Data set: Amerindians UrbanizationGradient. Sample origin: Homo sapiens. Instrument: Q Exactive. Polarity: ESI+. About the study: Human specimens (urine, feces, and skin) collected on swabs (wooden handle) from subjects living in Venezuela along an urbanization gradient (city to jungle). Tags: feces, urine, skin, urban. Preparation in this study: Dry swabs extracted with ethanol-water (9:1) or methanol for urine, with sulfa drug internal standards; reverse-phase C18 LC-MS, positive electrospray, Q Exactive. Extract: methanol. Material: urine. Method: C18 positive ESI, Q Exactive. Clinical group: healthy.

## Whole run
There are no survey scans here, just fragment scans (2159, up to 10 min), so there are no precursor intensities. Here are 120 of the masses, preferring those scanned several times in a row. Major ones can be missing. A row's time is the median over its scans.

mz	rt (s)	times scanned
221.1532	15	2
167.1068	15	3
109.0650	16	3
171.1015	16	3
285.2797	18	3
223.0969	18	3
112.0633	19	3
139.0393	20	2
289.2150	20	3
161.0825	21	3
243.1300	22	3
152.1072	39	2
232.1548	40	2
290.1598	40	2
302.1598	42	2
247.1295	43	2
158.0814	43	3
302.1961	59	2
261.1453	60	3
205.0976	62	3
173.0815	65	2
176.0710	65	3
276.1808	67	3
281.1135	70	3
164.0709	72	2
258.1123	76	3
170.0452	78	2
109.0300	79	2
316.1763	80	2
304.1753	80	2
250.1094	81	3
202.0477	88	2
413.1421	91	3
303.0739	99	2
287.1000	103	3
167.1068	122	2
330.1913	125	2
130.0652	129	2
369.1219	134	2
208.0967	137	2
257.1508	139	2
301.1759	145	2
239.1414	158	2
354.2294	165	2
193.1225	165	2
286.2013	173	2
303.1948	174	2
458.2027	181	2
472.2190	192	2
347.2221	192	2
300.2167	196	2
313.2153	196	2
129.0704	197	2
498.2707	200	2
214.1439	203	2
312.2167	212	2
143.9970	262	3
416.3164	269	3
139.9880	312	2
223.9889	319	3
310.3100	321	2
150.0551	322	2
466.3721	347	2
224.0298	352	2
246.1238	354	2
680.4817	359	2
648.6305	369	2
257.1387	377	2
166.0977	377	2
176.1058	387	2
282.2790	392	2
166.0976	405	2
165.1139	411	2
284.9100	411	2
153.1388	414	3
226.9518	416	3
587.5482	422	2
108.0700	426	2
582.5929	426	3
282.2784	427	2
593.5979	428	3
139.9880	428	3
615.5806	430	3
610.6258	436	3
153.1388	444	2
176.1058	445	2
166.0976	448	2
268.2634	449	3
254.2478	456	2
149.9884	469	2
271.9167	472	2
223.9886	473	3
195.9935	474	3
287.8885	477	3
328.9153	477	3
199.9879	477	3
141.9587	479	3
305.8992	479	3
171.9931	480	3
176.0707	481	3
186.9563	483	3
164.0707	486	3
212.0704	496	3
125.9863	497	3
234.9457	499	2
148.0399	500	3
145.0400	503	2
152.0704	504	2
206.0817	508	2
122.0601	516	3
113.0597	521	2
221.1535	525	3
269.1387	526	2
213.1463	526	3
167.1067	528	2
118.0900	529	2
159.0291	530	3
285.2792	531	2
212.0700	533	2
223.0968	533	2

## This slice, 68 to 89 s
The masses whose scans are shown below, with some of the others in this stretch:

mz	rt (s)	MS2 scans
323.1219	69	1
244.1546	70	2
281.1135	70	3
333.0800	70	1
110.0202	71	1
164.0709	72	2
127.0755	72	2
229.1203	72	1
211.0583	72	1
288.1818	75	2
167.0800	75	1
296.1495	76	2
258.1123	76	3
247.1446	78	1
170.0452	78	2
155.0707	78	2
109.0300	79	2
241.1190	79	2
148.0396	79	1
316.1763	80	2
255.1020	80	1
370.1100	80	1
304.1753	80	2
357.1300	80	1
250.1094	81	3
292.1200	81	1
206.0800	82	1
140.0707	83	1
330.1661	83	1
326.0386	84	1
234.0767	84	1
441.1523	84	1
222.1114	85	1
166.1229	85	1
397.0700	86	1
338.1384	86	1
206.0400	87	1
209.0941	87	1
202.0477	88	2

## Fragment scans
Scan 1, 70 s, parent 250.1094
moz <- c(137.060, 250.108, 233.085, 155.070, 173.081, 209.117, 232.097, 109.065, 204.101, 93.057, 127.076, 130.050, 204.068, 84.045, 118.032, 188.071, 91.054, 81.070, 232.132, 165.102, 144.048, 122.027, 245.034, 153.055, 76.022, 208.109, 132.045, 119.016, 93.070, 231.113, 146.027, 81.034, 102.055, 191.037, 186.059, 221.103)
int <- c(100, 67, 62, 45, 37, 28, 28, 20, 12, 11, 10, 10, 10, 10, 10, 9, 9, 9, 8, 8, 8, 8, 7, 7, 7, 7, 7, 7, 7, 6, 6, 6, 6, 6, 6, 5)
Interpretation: Fragments with one fitting formula: 130.050 C5H8NO3+, 127.076 C7H11O2+, 109.065 C7H9O+, 91.054 C7H7+, 84.045 C4H6NO+.

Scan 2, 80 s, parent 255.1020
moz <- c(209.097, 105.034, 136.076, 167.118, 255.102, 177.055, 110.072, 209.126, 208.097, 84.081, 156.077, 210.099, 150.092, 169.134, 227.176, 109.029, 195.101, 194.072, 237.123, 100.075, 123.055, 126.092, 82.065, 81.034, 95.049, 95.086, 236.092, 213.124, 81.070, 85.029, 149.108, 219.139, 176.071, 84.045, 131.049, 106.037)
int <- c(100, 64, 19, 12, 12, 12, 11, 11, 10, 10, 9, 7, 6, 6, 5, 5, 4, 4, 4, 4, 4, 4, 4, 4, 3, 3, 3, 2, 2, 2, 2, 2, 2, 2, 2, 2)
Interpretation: Precursor loses CH2O2 to 209.097, C6H6 to 177.055. Fragments with one fitting formula: 150.092 C9H12NO+, 84.081 C5H10N+.

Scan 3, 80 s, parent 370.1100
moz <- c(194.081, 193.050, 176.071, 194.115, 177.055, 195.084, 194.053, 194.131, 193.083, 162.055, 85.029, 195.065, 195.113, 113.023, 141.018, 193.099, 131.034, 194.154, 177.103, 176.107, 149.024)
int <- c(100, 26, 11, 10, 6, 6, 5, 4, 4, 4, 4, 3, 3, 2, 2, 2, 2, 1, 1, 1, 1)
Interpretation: Best ion formula, uncertain: C14H21NNaO9+. This ion alone may not settle the call. Estimated probability 0.68.

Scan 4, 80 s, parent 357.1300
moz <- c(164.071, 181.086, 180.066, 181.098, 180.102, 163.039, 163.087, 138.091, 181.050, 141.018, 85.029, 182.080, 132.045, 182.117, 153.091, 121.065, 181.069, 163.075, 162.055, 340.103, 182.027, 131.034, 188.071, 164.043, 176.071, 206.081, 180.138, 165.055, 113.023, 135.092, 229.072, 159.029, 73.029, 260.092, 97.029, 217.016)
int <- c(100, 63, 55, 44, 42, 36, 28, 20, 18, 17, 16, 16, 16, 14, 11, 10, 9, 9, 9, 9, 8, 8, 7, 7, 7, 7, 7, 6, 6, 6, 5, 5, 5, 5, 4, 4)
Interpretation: Best ion formula, uncertain: C15H21N2O8+. This ion alone may not settle the call. Estimated probability 0.52.

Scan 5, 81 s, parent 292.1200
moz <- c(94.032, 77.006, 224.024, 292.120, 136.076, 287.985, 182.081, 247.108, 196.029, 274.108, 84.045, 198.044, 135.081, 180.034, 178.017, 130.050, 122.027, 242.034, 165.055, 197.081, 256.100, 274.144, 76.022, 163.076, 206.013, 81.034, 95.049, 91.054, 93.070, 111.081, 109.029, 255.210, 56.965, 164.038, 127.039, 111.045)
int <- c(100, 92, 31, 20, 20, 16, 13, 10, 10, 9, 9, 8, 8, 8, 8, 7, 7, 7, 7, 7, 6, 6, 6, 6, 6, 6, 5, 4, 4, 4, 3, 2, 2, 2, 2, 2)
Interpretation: Fragments with one fitting formula: 135.081 C9H11O+, 130.050 C5H8NO3+, 95.049 C6H7O+, 84.045 C4H6NO+, 81.034 C5H5O+.

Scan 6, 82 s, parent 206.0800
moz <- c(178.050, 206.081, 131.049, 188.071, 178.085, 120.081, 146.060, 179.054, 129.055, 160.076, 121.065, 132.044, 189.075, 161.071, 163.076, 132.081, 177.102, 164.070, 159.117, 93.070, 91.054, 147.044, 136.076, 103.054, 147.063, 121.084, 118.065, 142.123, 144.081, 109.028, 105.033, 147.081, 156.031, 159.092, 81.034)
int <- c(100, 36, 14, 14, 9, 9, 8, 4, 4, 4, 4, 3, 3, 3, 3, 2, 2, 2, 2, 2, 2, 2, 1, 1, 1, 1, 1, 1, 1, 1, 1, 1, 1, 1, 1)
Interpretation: Best ion formula, uncertain: C11H12NO3+. A better scan would help confirm this. Estimated probability 0.79.

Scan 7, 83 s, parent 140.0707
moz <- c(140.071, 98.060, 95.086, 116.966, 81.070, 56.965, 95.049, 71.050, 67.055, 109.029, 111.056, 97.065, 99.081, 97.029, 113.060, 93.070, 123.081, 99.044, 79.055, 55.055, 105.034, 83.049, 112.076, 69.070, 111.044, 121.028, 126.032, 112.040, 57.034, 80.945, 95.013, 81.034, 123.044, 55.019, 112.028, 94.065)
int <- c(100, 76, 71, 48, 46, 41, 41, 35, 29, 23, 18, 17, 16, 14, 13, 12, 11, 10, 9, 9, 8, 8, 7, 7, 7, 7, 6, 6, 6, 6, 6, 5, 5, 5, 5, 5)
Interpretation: Ion C7H10NO2+, likely [M+H]+ of C7H9NO2; structure open. Estimated probability 0.83.
Possible structures for C7H9NO2 [M+H]+ (probability):
- 0.06 CC(=O)c1oc(C)nc1C
- 0.04 3,3a,7,7a-tetrahydro-1H-pyrano[3,2-b]pyrrol-2-one, O=C1CC2OC=CCC2N1
- 0.03 2-hydroxy-1-azabicyclo[4.2.0]oct-2-en-8-one, O=C1CC2CCC=C(O)N12
- 0.87 something else

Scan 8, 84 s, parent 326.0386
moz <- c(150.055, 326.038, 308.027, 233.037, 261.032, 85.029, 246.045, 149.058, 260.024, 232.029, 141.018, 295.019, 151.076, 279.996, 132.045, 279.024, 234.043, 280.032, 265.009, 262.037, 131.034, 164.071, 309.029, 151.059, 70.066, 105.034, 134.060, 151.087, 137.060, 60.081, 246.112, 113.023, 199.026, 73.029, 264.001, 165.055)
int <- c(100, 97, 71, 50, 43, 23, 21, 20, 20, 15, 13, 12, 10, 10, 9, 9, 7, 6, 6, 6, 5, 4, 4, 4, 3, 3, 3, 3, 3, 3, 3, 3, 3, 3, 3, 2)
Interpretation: Fragments: 308.027 C11H10N5O2S2+, 260.024 C10H6N5O2S+, 246.045 C10H8N5OS+, 232.029 C9H6N5OS+, 150.055 C8H8NO2+, 85.029 C4H5O2+. [M+H]+ of C11H11N5O3S2, probably Urothion, CSc1c(C(O)CO)sc2nc3nc(N)[nH]c(=O)c3nc12. Estimated probability 0.76.
Possible structures for C11H11N5O3S2 [M+H]+ (probability):
- 0.76 Urothion, CSc1c(C(O)CO)sc2nc3nc(N)[nH]c(=O)c3nc12
- 0.24 something else

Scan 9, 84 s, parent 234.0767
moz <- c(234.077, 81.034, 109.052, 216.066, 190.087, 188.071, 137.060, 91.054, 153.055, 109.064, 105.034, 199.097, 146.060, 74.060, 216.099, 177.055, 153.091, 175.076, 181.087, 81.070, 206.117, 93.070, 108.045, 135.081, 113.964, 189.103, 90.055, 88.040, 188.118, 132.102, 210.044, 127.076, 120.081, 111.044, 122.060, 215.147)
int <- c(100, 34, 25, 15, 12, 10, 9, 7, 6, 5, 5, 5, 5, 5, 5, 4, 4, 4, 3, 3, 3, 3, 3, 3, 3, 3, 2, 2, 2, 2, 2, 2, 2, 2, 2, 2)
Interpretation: Fragments: 216.066 C12H10NO3+, 190.087 C11H12NO2+, 188.071 C11H10NO2+, 137.060 C8H9O2+, 91.054 C7H7+, 81.034 C5H5O+. Ion C12H12NO4+, likely [M+H]+ of C12H11NO4; structure open. Estimated probability 0.86.
Possible structures for C12H11NO4 [M+H]+ (probability):
- 0.28 O=C(O)c1cccc(O)c1NCc1ccco1
- 0.72 something else

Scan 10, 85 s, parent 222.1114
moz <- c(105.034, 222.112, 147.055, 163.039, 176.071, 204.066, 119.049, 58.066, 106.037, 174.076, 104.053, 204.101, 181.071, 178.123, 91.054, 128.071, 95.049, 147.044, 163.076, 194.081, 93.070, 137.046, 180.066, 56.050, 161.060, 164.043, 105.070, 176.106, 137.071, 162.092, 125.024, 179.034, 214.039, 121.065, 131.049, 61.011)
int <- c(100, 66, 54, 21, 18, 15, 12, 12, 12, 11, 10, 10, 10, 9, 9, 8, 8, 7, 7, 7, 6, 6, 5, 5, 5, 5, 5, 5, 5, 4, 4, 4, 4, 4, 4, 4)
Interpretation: Best ion formula, uncertain: C12H16NO3+. A better scan would help confirm this. Estimated probability 0.74.
Possible structures for C12H16NO3 [M]+ (probability):
- 0.10 C[N+](C)(C)C(C(=O)O)C(=O)c1ccccc1 (in silico)
- 0.90 something else

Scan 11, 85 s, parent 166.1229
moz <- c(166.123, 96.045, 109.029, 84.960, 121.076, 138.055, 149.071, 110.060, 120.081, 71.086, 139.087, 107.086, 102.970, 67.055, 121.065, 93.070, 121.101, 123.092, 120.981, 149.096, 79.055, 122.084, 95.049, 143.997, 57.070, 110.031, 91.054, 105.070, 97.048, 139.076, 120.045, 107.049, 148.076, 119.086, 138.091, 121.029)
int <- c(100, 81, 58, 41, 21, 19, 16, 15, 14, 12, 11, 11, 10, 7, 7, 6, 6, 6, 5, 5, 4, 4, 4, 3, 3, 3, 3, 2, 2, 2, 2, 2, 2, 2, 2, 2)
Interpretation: Fragment formulas: 110.060 C6H8NO+, 96.045 C5H6NO+. Composition C10H16NO+; not identified further.

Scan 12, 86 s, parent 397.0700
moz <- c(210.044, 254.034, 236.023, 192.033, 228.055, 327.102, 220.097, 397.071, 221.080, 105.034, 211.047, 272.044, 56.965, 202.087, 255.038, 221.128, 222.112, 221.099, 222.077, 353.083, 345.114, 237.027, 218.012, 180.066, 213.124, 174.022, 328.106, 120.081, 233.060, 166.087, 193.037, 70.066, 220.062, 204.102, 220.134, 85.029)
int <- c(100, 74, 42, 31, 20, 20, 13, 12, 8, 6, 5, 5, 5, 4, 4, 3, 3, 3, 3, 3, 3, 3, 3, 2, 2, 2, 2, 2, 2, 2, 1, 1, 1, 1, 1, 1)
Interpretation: Formula candidates: C16H17N2O8S+, score 0.57. Top candidate: [M+H]+ of C16H16N2O8S. Assuming C16H17N2O8S+: assigned product ions: 254.034 C7H12NO7S+, 210.044 C6H12NO5S+.

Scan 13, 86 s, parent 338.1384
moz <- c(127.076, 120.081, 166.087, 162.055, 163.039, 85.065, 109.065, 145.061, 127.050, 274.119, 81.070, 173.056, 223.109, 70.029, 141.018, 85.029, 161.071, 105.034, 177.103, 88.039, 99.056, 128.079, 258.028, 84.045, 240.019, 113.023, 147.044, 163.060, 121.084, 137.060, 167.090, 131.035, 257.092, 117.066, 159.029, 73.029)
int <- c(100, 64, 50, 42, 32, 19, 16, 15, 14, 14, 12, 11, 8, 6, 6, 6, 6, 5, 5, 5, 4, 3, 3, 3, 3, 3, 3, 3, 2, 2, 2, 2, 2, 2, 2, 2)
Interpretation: Formula candidates: C12H24N3O6S+, score 0.28. Fragments with one fitting formula: 145.061 C5H9N2O3+, 127.050 C5H7N2O2+, 120.081 C8H10N+, 85.065 C5H9O+, 81.070 C6H9+. Often a marker: 120.081 (phenylalanine immonium); isomers are possible.

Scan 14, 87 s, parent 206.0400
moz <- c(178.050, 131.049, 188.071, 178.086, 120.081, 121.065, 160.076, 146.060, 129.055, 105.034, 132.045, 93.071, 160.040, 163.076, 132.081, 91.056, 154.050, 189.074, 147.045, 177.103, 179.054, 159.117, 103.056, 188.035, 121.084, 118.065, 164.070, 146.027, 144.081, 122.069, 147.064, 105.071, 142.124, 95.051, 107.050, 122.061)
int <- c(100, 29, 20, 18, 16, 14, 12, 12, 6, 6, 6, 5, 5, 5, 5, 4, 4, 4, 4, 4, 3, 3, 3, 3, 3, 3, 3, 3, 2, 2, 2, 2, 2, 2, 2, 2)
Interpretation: Probably not a sample metabolite as such: calcium adduct ion, CaC5H14N2O2S+. Estimated probability 0.60.

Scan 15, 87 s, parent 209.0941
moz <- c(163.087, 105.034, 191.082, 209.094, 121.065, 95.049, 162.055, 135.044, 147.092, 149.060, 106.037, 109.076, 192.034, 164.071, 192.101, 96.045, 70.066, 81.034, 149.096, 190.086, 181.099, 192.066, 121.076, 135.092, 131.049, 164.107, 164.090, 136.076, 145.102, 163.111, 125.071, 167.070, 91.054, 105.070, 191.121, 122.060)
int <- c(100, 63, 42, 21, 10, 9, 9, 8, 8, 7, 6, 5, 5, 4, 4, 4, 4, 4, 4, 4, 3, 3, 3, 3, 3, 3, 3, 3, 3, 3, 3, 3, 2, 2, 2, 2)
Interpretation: Fragments with one fitting formula: 147.092 C9H11N2+, 121.065 C8H9O+, 109.076 C6H9N2+.

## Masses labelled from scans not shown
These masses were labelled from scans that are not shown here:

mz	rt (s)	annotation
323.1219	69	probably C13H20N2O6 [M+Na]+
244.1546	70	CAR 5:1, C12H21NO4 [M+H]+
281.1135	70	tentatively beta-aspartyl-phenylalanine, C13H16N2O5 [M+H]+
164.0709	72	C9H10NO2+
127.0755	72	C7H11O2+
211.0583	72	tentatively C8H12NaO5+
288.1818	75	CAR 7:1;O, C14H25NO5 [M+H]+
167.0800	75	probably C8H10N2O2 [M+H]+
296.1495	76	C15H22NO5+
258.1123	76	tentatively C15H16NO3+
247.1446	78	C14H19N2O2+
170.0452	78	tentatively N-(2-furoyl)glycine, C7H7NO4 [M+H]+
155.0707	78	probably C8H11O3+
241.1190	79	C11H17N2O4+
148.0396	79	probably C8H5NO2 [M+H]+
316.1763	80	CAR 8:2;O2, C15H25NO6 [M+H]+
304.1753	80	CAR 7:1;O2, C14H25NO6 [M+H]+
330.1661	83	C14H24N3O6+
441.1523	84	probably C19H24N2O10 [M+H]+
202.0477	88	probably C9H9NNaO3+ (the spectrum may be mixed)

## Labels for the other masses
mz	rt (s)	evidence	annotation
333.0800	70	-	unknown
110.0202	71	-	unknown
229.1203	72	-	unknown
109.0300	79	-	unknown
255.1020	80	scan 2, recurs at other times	unknown (perhaps background, or a peak's tail)
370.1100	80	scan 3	tentatively C14H21NNaO9+
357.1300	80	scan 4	tentatively C15H21N2O8+
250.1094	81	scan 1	unknown
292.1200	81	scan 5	unknown
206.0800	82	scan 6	tentatively C11H12NO3+
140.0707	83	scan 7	probably C7H9NO2 [M+H]+
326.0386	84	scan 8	likely Urothion, C11H11N5O3S2 [M+H]+
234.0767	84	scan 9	probably C12H11NO4 [M+H]+
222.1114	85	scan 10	tentatively C12H16NO3+
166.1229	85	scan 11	probably C10H16NO+
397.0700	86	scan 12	unknown
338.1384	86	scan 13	unknown
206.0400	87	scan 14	probably a calcium adduct ion
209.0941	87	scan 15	unknown